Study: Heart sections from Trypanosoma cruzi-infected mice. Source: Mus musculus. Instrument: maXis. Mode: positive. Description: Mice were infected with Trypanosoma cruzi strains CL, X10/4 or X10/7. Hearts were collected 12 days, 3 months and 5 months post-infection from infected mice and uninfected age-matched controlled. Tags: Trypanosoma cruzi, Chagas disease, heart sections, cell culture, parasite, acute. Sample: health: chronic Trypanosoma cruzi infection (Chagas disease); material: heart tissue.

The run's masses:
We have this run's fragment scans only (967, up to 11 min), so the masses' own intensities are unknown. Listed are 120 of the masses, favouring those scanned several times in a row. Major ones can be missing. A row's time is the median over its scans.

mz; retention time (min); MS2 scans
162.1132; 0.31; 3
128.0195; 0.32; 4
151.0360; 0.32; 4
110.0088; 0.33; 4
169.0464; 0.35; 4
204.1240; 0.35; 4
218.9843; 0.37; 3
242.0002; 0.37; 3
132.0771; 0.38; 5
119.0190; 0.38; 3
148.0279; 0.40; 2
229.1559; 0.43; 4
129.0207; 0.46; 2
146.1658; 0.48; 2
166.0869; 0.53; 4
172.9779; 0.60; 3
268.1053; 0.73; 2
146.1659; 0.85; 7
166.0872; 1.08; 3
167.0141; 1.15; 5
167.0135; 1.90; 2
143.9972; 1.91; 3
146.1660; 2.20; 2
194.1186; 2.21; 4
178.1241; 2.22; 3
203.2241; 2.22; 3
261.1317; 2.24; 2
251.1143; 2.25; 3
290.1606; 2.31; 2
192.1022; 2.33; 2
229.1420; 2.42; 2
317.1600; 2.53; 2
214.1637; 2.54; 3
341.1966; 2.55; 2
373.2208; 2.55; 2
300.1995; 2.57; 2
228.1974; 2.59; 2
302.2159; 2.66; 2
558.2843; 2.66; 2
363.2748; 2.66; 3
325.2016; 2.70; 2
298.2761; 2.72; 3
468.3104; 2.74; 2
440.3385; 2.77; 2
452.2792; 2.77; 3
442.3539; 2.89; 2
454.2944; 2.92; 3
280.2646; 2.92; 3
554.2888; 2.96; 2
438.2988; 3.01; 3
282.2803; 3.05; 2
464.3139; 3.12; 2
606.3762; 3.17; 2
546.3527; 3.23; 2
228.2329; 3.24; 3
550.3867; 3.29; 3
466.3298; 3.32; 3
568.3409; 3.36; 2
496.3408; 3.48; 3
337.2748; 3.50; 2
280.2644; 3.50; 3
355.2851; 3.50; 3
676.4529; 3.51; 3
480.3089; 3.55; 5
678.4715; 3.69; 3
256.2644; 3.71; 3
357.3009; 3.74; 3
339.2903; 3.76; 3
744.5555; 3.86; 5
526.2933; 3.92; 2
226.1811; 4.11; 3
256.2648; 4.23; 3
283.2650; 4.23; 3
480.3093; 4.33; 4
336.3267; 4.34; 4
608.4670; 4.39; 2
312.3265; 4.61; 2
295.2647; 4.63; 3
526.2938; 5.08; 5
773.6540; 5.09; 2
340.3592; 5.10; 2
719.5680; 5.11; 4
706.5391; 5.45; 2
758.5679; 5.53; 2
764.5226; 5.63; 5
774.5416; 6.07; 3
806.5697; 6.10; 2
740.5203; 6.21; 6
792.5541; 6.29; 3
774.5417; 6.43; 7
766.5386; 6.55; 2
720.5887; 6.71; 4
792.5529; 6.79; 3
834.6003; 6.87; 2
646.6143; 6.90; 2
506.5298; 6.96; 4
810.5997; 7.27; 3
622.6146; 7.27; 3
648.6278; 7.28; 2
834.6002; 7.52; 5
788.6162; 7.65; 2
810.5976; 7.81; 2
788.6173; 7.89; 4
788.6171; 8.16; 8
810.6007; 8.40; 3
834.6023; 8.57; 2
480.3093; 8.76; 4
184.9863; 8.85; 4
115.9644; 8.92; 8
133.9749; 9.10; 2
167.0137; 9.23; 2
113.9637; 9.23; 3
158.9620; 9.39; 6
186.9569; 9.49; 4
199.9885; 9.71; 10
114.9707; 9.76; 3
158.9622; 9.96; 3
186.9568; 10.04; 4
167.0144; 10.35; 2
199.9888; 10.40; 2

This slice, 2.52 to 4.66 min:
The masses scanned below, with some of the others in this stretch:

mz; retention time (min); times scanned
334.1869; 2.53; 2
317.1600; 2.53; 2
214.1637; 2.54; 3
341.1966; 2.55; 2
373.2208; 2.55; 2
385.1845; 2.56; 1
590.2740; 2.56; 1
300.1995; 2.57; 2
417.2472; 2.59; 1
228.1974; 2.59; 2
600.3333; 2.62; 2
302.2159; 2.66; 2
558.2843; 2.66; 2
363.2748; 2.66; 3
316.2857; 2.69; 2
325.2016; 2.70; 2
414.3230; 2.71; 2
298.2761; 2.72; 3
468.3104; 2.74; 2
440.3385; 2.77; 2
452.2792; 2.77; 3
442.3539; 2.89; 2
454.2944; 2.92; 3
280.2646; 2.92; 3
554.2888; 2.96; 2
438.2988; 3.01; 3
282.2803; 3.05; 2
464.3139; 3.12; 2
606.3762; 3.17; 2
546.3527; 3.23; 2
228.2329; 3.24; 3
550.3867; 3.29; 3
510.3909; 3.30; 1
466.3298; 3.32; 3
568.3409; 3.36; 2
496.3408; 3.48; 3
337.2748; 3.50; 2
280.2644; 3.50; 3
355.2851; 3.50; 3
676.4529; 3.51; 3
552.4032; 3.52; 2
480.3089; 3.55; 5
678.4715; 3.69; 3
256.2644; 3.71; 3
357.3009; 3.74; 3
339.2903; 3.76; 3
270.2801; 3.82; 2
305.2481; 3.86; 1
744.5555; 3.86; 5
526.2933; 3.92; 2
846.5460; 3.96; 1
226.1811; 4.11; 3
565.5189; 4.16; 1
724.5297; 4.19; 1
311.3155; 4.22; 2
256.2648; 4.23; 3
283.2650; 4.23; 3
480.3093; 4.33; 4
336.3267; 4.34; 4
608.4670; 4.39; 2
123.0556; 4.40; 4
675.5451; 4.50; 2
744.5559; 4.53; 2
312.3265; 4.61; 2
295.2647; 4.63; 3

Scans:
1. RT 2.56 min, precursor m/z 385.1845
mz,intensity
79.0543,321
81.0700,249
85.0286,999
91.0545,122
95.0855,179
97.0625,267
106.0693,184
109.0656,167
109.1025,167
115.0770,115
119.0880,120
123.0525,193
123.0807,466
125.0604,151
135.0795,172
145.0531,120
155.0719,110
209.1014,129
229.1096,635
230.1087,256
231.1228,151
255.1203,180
Best ion formula, uncertain: C17H30NaO8+. This ion alone may not settle the call. Confidence 0.52.
Fragment ions: 79.0543 = C6H7+ | 81.0700 = C6H9+ | 85.0286 = C4H5O2+ | 91.0545 = C7H7+ | 95.0855 = C7H11+ | 97.0625 = C4H10NaO+ | 109.0656 = C7H9O+ | 109.1025 = C8H13+ | 123.0807 = C8H11O+ | 125.0604 = C7H9O2+ | 135.0795 = C9H11O+ | 209.1014 = C8H17O6+ | 231.1228 = C11H19O5+

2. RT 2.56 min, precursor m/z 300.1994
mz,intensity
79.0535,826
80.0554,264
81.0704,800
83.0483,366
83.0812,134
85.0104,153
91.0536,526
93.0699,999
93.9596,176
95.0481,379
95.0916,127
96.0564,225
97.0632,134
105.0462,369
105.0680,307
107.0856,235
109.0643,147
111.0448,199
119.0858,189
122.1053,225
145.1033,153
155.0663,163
Best ion formula, uncertain: C16H30NO2S+. A better scan would help confirm this. Confidence 0.69.
Fragment ions: 79.0535 = C6H7+ | 81.0704 = C6H9+ | 83.0483 = C5H7O+ | 85.0104 = C4H5S+ | 91.0536 = C7H7+ | 93.0699 = C7H9+ | 95.0481 = C6H7O+ | 107.0856 = C8H11+ | 109.0643 = C7H9O+ | 111.0448 = C6H7O2+ | 119.0858 = C9H11+ | 145.1033 = C8H17S+

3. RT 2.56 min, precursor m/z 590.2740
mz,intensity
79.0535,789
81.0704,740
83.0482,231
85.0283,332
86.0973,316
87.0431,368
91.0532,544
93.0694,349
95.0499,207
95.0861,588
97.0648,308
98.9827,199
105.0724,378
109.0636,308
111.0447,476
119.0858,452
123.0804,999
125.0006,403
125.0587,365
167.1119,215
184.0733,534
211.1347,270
Low-mass fragments fit 119.0858 C9H11+, 95.0861 C7H11+, 87.0431 C4H7O2+, 86.0973 C5H12N+, 85.0283 C4H5O2+, 81.0704 C6H9+.

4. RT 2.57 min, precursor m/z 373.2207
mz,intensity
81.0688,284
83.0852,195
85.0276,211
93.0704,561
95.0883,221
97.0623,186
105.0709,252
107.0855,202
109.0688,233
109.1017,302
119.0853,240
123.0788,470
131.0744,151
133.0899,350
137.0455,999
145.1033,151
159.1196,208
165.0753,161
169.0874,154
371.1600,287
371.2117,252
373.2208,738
Best ion formula, uncertain: C19H33O7+. A better scan would help confirm this.

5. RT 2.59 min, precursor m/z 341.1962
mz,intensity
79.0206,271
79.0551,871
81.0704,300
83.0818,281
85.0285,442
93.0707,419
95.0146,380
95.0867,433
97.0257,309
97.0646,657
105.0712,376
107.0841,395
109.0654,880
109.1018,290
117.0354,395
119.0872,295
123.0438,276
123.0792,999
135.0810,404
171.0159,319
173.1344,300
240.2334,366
Low-mass fragments fit 109.1018 C8H13+, 95.0867 C7H11+, 93.0707 C7H9+, 85.0285 C4H5O2+, 81.0704 C6H9+, 79.0551 C6H7+.

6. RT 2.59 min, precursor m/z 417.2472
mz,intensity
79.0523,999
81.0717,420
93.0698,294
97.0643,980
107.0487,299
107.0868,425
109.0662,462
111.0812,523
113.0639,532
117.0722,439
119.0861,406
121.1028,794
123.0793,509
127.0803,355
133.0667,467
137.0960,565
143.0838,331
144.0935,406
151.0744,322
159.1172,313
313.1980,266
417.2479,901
Best ion formula, uncertain: C21H37O8+.

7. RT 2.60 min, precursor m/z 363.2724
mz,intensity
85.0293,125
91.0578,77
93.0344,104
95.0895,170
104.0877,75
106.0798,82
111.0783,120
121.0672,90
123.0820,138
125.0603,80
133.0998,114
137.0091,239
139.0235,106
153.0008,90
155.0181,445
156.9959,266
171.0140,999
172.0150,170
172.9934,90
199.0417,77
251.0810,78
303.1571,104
Low-mass fragments fit 93.0344 C6H5O+, 85.0293 C4H5O2+.

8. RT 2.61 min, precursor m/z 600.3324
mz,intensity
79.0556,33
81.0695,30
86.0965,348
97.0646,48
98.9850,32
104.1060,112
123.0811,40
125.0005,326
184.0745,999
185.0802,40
The ion is C30H51NO9P+. Confidence 0.94. Likely class: Glycerophospholipids.
Fragment ions: 86.0965 = C5H12N+ | 97.0646 = C6H9O+ | 104.1060 = C5H14NO+ | 123.0811 = C8H11O+

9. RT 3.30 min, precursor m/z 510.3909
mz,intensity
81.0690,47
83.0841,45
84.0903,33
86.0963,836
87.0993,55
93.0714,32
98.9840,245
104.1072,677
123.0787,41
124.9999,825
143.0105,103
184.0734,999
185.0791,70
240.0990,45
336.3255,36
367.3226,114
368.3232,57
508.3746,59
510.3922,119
Level 3: C26H56NO6P | [M+H]+ | LPC O-18:0 or isomer. (ether lysophosphatidylcholine).
Fragment ions: 86.0963 = C5H12N+ | 98.9840 = H4O4P+ | 104.1072 = C5H14NO+ | 510.3922 = C26H57NO6P+ (precursor)

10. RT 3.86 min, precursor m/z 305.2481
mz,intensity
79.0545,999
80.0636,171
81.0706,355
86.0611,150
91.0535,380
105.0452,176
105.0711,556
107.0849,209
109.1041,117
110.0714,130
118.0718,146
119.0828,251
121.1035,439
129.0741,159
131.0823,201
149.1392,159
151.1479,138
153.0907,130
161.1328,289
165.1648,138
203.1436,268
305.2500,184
The ion is C20H33O2+. Confidence 1.00.
Structure candidates for C20H32O2 [M+H]+, most likely first: Drostanolone, CC1CC2(C)C(CCC3C4CCC(O)C4(C)CCC32)CC1=O (0.06) | COC1CC(=O)C2(C)CCC3C(CCC4CCCCC43C)C12 (0.03) | mestanolone, CC12CCC(=O)CC1CCC1C2CCC2(C)C1CCC2(C)O (0.03) | none of these (0.88)
Fragment ions: 79.0545 = C6H7+ | 81.0706 = C6H9+ | 91.0535 = C7H7+ | 105.0711 = C8H9+ | 107.0849 = C8H11+ | 151.1479 = C11H19+ | 153.0907 = C9H13O2+ | 161.1328 = C12H17+ | 165.1648 = C12H21+ | 203.1436 = C14H19O+ | 305.2500 = C20H33O2+ (precursor)

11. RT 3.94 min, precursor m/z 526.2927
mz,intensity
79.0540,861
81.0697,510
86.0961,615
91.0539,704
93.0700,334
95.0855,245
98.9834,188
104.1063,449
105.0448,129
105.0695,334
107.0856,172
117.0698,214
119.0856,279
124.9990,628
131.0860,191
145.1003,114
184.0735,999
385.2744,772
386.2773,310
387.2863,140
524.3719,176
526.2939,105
Best ion formula, uncertain: C27H45NO7P+. Confidence 0.52.
Fragment ions: 79.0540 = C6H7+ | 81.0697 = C6H9+ | 86.0961 = C5H12N+ | 91.0539 = C7H7+ | 93.0700 = C7H9+ | 95.0855 = C7H11+ | 98.9834 = H4O4P+ | 104.1063 = C5H14NO+ | 105.0695 = C8H9+ | 107.0856 = C8H11+ | 117.0698 = C9H9+ | 119.0856 = C9H11+ | 131.0860 = C10H11+ | 145.1003 = C11H13+ | 385.2744 = C25H37O3+ | 387.2863 = C25H39O3+ | 526.2939 = C27H45NO7P+ (precursor)

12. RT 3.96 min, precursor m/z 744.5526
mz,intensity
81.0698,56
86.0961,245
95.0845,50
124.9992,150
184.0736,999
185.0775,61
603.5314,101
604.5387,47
The ion is C41H79NO8P+. Confidence 0.99. Likely class: Glycerophospholipids.
Fragment ions: 81.0698 = C6H9+ | 86.0961 = C5H12N+ | 95.0845 = C7H11+ | 603.5314 = C39H71O4+ | 604.5387 = C35H75NO4P+

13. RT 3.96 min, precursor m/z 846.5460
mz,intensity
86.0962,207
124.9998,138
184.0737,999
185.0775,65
A weak lead: PC 36:4;O4, C44H80NO12P, [M+H]+. Confidence 0.51.
Fragment ions: 86.0962 = C5H12N+

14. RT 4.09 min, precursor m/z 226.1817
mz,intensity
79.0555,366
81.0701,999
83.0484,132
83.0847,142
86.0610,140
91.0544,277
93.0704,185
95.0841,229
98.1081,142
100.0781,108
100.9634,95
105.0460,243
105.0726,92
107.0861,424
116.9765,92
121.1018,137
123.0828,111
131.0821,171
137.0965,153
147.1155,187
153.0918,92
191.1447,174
Best ion formula, uncertain: C13H24NO2+. Confidence 0.53.
Fragment ions: 79.0555 = C6H7+ | 81.0701 = C6H9+ | 83.0484 = C5H7O+ | 83.0847 = C6H11+ | 86.0610 = C4H8NO+ | 91.0544 = C7H7+ | 93.0704 = C7H9+ | 95.0841 = C7H11+ | 107.0861 = C8H11+ | 121.1018 = C9H13+ | 137.0965 = C9H13O+ loss of C4H11NO | 147.1155 = C11H15+ | 153.0918 = C9H13O2+ loss of C4H11N

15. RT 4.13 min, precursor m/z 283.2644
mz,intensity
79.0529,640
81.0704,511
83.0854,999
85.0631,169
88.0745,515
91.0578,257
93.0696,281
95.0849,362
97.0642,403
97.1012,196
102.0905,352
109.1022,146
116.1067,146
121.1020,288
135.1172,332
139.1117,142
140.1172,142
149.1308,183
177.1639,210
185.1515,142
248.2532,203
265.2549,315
The ion is C18H35O2+. Confidence 0.94.
Fragment ions: 79.0529 = C6H7+ | 81.0704 = C6H9+ | 83.0854 = C6H11+ | 93.0696 = C7H9+ | 95.0849 = C7H11+ | 97.0642 = C6H9O+ | 97.1012 = C7H13+ | 109.1022 = C8H13+ | 121.1020 = C9H13+ | 135.1172 = C10H15+ | 139.1117 = C9H15O+

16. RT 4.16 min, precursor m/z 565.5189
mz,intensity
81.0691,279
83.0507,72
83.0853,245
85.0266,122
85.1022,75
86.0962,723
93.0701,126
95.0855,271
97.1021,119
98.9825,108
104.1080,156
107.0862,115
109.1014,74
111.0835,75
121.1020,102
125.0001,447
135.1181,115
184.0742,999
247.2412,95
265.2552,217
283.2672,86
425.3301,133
Low-mass fragments fit 135.1181 C10H15+, 121.1020 C9H13+, 109.1014 C8H13+, 107.0862 C8H11+, 104.1080 C5H14NO+, 97.1021 C7H13+, 95.0855 C7H11+, 93.0701 C7H9+, 86.0962 C5H12N+, 85.1022 C6H13+, 83.0853 C6H11+. Commonly read as 104.1080 (choline), though other structures fit.

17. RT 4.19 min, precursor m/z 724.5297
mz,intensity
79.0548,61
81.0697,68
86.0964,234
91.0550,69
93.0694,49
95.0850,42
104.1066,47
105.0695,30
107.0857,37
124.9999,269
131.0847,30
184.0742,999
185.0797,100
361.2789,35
The ion is C41H75NO7P+. Confidence 0.92. Likely class: Glycerophospholipids.
Fragment ions: 79.0548 = C6H7+ | 81.0697 = C6H9+ | 86.0964 = C5H12N+ | 91.0550 = C7H7+ | 93.0694 = C7H9+ | 95.0850 = C7H11+ | 104.1066 = C5H14NO+

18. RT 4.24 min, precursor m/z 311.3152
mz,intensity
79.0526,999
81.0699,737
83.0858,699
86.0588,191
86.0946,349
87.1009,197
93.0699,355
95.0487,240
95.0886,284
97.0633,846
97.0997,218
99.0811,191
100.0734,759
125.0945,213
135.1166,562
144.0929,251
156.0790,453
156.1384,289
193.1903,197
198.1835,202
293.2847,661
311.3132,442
Low-mass fragments fit 97.0997 C7H13+, 93.0699 C7H9+, 86.0588 C4H8NO+, 83.0858 C6H11+, 81.0699 C6H9+.

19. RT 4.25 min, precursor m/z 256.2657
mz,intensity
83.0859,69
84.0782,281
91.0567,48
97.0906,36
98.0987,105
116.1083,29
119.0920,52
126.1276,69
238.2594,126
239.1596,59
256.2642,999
The ion is C16H34NO+. A better scan would help confirm this.

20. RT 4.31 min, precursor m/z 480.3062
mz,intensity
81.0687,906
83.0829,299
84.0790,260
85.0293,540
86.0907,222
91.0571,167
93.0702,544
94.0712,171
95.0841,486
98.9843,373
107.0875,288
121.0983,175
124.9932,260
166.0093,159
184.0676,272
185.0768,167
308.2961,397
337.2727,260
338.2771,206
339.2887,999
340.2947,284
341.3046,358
The ion is C23H47NO7P+. A better scan would help confirm this. Confidence 0.96.
Fragment ions: 81.0687 = C6H9+ | 85.0293 = C4H5O2+ | 93.0702 = C7H9+ | 95.0841 = C7H11+ | 98.9843 = H4O4P+ | 308.2961 = C20H38NO+ | 337.2727 = C21H37O3+ | 339.2887 = C21H39O3+ | 341.3046 = C21H41O3+

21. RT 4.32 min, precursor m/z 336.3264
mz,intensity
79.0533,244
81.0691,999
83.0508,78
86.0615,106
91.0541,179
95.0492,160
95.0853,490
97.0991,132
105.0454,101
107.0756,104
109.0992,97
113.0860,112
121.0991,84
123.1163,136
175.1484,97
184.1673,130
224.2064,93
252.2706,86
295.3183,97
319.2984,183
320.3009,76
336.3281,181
The ion is C22H42NO+. A better scan would help confirm this. Confidence 0.92.
Fragment ions: 79.0533 = C6H7+ | 81.0691 = C6H9+ | 91.0541 = C7H7+ | 95.0492 = C6H7O+ | 95.0853 = C7H11+ | 123.1163 = C9H15+ | 175.1484 = C13H19+ | 252.2706 = C17H34N+ loss of C5H8O | 319.2984 = C22H39O+ loss of NH3 | 336.3281 = C22H42NO+ (precursor)

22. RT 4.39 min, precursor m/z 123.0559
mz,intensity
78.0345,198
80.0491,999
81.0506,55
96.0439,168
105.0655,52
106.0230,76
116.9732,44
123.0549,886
[M+H]+ of C6H6N2O, probably Nicotinamide, NC(=O)c1cccnc1. Confidence 0.89. Likely class: Pyridines and derivatives.
Structure candidates for C6H6N2O [M+H]+, most likely first: Nicotinamide, NC(=O)c1cccnc1 (0.89) | none of these (0.11)
Fragment ions: 78.0345 = C5H4N+ loss of CH3NO | 80.0491 = C5H6N+ loss of HNCO | 96.0439 = C5H6NO+ loss of HCN | 123.0549 = C6H7N2O+ (precursor)

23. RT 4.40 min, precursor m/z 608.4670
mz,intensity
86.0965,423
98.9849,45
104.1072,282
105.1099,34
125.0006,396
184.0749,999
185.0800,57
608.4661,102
Lipid: LPC 24:0 (C32H66NO7P, [M+H]+).
Fragment ions: 86.0965 = C5H12N+ | 98.9849 = H4O4P+ | 104.1072 = C5H14NO+ | 608.4661 = C32H67NO7P+ (precursor)

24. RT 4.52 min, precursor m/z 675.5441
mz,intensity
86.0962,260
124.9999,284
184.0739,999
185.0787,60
[M+H]+ of SM 32:1;O2, C37H75N2O6P (rule-based lipid annotation).
Fragment ions: 86.0962 = C5H12N+

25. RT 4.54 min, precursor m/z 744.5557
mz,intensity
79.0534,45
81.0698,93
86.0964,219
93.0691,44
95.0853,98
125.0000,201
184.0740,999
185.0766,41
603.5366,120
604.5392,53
The ion is C41H79NO8P+. Confidence 0.99. Likely class: Glycerophospholipids.
Fragment ions: 79.0534 = C6H7+ | 81.0698 = C6H9+ | 86.0964 = C5H12N+ | 93.0691 = C7H9+ | 95.0853 = C7H11+ | 603.5366 = C39H71O4+

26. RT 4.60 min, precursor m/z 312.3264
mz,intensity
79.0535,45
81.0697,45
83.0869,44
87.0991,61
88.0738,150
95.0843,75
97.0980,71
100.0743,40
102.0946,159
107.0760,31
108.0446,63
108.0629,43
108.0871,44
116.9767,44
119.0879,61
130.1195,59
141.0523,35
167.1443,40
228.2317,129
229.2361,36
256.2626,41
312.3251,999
C20H42NO+; most likely C20H41NO as [M+H]+. No structure assigned.

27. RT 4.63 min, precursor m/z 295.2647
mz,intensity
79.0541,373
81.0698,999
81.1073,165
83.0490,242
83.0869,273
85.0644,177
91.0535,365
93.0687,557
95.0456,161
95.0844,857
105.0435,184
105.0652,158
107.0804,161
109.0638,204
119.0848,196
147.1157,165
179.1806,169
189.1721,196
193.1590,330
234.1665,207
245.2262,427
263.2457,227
Best ion formula, uncertain: C19H35O2+. Confidence 0.80.
Fragment ions: 79.0541 = C6H7+ | 81.0698 = C6H9+ | 83.0490 = C5H7O+ | 83.0869 = C6H11+ | 85.0644 = C5H9O+ | 91.0535 = C7H7+ | 93.0687 = C7H9+ | 95.0844 = C7H11+ | 109.0638 = C7H9O+ | 119.0848 = C9H11+ | 147.1157 = C11H15+ | 179.1806 = C13H23+ | 193.1590 = C13H21O+ | 245.2262 = C18H29+

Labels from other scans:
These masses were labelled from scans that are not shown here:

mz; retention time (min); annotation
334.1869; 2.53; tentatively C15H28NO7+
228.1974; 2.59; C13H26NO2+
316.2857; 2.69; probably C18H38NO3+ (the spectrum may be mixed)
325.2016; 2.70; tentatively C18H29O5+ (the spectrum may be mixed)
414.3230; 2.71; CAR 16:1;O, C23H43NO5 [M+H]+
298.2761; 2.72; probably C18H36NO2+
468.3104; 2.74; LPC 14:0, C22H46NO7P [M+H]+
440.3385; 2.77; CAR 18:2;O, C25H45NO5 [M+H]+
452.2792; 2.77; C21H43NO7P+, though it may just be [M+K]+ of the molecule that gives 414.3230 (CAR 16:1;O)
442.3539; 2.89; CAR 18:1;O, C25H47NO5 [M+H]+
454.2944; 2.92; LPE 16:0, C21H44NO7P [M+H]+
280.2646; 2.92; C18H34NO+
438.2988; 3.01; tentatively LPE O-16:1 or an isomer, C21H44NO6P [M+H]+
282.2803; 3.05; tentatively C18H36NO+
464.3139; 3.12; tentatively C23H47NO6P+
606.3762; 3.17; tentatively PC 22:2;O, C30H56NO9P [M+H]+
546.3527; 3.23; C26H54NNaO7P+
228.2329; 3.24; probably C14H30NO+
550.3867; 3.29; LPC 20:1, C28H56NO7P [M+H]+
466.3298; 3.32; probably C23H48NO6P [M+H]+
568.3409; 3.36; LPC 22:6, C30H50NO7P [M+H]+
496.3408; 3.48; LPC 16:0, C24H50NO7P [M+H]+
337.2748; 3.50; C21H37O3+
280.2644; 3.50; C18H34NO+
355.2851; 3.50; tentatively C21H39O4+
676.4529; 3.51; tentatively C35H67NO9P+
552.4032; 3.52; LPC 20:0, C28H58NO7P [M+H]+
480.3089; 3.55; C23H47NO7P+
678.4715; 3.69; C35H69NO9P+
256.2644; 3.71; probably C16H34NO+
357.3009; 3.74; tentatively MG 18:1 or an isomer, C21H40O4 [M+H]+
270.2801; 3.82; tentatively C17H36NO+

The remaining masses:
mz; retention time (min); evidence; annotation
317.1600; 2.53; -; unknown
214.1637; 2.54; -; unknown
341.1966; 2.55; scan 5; unknown
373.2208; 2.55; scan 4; tentatively C19H33O7+
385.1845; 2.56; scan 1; tentatively C17H30NaO8+
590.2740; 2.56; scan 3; unknown
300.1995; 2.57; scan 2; tentatively C16H30NO2S+
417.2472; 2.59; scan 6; tentatively C21H37O8+
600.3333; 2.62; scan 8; C30H51NO9P+
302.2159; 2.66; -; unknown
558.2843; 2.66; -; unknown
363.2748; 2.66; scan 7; unknown
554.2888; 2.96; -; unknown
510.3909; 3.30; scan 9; tentatively LPC O-18:0 or an isomer, C26H56NO6P [M+H]+
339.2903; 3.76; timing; probably [M+H-H2O]+ of the molecule that gives 357.3009 (tentatively MG 18:1 or an isomer)
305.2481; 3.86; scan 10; C20H33O2+
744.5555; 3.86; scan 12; C41H79NO8P+
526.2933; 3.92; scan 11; tentatively C27H45NO7P+
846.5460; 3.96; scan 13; tentatively PC 36:4;O4, C44H80NO12P [M+H]+
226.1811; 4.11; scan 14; tentatively C13H24NO2+
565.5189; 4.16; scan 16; unknown
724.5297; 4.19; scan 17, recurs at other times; C41H75NO7P+ (perhaps background, or a peak's tail)
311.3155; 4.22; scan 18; unknown
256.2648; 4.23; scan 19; probably C16H34NO+
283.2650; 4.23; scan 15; C18H35O2+
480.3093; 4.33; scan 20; probably C23H47NO7P+
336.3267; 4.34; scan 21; probably C22H42NO+
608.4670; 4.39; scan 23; LPC 24:0, C32H66NO7P [M+H]+
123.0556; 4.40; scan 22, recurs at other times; likely Nicotinamide, C6H6N2O [M+H]+ (perhaps background, or a peak's tail)
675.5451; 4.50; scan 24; SM 32:1;O2, C37H75N2O6P [M+H]+
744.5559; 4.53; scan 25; C41H79NO8P+
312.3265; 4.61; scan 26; probably C20H41NO [M+H]+
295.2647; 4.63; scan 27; tentatively C19H35O2+

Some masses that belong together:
- At 3.74 min, 2 masses probably come from one molecule, tentatively MG 18:1 or an isomer (C21H40O4): 357.3009 [M+H]+ and 339.2903 [M+H-H2O]+.